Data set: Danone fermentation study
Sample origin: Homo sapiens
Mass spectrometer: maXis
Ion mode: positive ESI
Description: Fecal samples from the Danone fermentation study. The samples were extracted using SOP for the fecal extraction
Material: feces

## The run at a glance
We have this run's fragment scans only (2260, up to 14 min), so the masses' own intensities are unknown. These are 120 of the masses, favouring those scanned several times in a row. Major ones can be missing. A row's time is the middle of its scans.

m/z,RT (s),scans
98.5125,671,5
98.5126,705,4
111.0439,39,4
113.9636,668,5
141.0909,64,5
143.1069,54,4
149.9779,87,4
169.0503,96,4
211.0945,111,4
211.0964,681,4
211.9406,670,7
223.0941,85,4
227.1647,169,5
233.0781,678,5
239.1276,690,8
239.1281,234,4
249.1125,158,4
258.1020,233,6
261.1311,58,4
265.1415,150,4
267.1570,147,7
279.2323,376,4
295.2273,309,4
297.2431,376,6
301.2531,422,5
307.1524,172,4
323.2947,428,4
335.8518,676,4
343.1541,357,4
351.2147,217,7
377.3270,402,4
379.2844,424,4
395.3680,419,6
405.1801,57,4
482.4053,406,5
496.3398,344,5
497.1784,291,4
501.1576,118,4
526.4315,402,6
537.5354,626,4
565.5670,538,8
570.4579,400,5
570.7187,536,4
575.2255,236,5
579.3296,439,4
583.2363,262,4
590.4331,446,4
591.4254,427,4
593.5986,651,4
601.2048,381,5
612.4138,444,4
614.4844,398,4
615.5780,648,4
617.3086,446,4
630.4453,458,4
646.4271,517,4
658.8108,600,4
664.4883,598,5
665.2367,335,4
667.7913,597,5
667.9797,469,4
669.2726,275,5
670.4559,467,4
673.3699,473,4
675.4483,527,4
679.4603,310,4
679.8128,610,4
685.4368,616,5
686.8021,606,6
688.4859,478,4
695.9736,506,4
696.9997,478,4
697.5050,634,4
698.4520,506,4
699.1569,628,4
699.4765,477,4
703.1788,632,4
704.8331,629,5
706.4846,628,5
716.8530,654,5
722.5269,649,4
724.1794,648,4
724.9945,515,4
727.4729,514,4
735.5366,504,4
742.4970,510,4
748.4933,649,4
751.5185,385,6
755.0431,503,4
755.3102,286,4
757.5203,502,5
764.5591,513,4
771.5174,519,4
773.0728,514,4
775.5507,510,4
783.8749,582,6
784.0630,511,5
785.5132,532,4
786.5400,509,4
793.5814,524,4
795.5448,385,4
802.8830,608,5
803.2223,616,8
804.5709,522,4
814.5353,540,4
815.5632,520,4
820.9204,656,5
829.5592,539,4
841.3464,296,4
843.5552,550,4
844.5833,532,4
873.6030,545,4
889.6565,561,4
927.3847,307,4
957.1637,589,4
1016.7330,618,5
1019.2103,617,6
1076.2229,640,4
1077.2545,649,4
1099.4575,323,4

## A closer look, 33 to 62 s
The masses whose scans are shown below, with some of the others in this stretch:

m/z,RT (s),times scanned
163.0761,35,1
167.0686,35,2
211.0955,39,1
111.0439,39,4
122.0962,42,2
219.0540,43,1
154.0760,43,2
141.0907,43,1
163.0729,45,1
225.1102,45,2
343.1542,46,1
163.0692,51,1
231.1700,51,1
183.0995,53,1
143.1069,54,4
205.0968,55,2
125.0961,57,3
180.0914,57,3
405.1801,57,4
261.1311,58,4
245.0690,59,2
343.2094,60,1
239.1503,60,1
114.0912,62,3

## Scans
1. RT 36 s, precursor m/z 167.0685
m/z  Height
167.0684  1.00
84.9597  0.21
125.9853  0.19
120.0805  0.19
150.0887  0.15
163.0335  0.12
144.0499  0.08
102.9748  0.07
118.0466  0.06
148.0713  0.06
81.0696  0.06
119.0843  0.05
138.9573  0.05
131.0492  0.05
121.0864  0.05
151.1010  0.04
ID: Likely inorganic or metal-containing ion. A better scan would help confirm this.

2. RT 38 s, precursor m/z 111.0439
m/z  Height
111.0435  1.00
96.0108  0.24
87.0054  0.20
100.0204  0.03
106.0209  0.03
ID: Tentative composition C6H7O2+. A better scan would help confirm this.

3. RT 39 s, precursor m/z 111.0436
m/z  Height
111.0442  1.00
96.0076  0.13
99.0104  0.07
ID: Tentative composition C6H7O2+. A better scan would help confirm this.

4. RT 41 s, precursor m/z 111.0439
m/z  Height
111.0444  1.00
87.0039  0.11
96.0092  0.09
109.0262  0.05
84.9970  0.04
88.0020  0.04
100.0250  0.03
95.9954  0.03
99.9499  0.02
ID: Tentative composition C6H7O2+.

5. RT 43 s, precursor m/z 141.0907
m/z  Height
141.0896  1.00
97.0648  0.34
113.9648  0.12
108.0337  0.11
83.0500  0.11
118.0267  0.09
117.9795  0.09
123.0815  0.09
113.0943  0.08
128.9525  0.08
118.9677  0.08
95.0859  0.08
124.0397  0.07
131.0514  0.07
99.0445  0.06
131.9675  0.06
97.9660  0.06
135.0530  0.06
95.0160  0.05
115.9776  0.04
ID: Ion formula C8H13O2+; adduct and structure open.

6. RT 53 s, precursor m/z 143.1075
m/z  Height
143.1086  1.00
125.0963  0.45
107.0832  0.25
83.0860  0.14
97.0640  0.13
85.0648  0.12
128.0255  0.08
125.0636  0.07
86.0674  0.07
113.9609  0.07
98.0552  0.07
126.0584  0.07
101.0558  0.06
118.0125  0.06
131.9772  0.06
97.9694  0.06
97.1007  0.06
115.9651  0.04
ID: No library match. Formula: undetermined. Neutral losses: H2O to 125.0963, C2H4O2 to 83.0860. Low-mass fragments fit 125.0963 C8H13O+, 97.1007 C7H13+, 83.0860 C6H11+.

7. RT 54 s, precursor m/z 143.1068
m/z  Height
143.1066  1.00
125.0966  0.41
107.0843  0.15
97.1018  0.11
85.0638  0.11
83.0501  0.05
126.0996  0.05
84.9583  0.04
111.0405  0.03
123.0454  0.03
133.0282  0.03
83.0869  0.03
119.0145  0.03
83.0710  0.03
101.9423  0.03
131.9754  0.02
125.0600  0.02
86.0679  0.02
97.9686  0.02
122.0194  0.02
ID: Likely formula C8H14O2 ([M+H]+, ion C8H15O2+). A better scan would help confirm this.
Ranked candidates for C8H14O2 [M+H]+: 28% CCCC1CCCC(=O)O1; 15% gamma-Octanolactone, CCCCC1CCC(=O)O1; 8% 6,7-dimethyloxepan-2-one, CC1CCCC(=O)OC1C; 49% not listed
Peaks: 85.0638 = C5H9O+; 97.1018 = C7H13+; 125.0966 = C8H13O+; 143.1066 = C8H15O2+ precursor

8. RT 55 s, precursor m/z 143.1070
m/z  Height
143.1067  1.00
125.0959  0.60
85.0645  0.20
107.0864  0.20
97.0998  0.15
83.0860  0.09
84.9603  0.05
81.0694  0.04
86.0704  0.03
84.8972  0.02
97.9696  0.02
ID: Likely formula C8H14O2 ([M+H]+, ion C8H15O2+). A better scan would help confirm this.
Peaks: 81.0694 = C6H9+; 83.0860 = C6H11+; 85.0645 = C5H9O+; 107.0864 = C8H11+; 125.0959 = C8H13O+; 143.1067 = C8H15O2+ precursor

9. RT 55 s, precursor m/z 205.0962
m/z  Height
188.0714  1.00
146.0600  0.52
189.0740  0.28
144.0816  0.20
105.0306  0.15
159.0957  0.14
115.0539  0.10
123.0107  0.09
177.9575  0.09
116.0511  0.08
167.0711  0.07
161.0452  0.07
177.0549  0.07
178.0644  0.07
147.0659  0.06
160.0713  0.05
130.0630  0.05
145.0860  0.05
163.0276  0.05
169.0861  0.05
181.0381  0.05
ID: Likely Tryptophan, NC(Cc1c[nH]c2ccccc12)C(=O)O (C11H12N2O2, [M+H]+). A better scan would help confirm this.
Ranked candidates for C11H12N2O2 [M+H]+: 71% Tryptophan, NC(Cc1c[nH]c2ccccc12)C(=O)O; 29% not listed
Peaks: 115.0539 = C9H7+; 146.0600 = C9H8NO+; 188.0714 = C11H10NO2+

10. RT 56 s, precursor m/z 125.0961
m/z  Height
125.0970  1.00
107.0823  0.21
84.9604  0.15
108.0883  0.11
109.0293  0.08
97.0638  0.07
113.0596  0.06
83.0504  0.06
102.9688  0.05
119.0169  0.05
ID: Appears at about the same time as scan 7, and together they fit one molecule, C8H14O2, as [M+H]+ there and [M+H-H2O]+ here. The ion is then C8H13O+.

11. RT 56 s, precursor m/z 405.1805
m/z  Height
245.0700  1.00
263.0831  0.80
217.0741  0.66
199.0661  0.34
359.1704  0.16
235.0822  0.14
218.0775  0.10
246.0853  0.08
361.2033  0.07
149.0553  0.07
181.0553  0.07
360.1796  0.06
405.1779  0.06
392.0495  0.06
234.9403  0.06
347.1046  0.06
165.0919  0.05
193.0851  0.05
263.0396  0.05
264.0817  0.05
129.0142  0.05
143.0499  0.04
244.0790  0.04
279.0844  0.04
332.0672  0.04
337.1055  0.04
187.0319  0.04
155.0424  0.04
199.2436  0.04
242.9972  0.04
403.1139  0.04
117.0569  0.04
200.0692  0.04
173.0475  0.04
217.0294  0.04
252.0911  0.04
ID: Tentative composition C24H25N2O4+. A better scan would help confirm this.
Peaks: 143.0499 = C10H7O+; 149.0553 = C4H9N2O4+; 193.0851 = C11H13O3+; 217.0741 = C12H11NO3+•; 245.0700 = C16H9N2O+; 405.1779 = C24H25N2O4+ precursor

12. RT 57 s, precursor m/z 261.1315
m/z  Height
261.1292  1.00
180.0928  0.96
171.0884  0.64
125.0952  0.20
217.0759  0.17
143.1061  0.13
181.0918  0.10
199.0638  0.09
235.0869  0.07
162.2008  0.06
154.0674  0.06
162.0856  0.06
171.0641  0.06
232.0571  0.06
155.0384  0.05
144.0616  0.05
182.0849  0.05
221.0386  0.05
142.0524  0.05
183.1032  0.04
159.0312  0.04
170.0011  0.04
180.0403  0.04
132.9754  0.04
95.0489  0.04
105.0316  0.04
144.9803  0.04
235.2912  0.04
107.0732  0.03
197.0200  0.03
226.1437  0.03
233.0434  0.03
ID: Tentative composition C10H22NaO6+. This ion alone may not settle the call. Much of the strong signal is not assigned to this ion.

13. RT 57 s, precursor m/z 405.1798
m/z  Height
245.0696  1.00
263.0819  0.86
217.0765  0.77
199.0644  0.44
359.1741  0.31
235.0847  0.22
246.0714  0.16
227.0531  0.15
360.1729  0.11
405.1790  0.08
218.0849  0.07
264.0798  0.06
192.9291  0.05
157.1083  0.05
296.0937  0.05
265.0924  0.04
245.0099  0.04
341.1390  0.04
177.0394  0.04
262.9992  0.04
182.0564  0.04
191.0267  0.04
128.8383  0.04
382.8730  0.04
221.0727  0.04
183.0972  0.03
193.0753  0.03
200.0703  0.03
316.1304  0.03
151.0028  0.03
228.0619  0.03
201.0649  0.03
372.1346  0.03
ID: Tentative composition C24H25N2O4+. A better scan would help confirm this.
Peaks: 217.0765 = C15H9N2+; 235.0847 = C12H13NO4+•; 245.0696 = C16H9N2O+; 263.0819 = C16H11N2O2+; 359.1741 = C23H23N2O2+

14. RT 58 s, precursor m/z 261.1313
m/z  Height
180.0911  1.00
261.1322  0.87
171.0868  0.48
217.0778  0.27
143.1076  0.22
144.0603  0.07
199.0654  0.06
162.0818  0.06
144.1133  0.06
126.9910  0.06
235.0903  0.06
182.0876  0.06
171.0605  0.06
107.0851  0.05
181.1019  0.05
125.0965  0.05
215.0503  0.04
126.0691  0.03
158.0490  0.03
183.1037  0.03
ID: Tentative composition C10H22NaO6+. This ion alone may not settle the call.

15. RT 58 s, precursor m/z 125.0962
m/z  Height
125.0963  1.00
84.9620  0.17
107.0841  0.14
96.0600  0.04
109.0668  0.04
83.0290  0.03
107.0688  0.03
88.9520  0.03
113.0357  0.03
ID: Comes out with scan 7, and together they fit one molecule, C8H14O2, as [M+H]+ there and [M+H-H2O]+ here. So this ion is probably C8H13O+.

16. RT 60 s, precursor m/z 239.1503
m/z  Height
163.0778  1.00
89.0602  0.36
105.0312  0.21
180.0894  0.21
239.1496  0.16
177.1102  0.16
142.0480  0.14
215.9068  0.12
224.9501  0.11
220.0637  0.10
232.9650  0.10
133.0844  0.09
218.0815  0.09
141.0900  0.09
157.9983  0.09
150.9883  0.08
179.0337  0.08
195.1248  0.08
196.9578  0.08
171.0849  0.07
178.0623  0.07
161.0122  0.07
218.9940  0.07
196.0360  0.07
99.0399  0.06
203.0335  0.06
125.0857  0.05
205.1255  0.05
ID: Tentative composition C10H23O6+. A better scan would help confirm this. Much of the strong signal is not assigned to this ion.

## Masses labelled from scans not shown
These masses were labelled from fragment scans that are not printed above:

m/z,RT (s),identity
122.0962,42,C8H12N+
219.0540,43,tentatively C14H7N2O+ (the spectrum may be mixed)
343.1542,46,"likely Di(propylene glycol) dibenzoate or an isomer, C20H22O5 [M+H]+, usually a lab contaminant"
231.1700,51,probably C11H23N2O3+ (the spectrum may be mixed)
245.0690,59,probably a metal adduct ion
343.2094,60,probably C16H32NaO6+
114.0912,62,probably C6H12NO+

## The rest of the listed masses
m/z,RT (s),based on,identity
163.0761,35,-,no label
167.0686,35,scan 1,probably an inorganic or metal-containing ion
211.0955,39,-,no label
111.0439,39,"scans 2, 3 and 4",tentatively C6H7O2+
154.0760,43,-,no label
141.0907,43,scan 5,probably C8H13O2+
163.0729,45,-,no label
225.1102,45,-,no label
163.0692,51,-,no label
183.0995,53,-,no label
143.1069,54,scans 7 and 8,probably C8H14O2 [M+H]+
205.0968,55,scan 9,"likely Tryptophan, C11H12N2O2 [M+H]+"
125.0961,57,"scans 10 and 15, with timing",probably [M+H-H2O]+ of the molecule that gives 143.1069 (C8H14O2)
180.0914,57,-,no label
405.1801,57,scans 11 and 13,tentatively C24H25N2O4+
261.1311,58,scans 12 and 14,tentatively C10H22NaO6+ (the spectrum may be mixed)
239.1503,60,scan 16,tentatively C10H23O6+ (the spectrum may be mixed)

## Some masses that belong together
- At 54 s, 2 masses probably come from one molecule, C8H14O2: 143.1069 [M+H]+ and 125.0961 [M+H-H2O]+.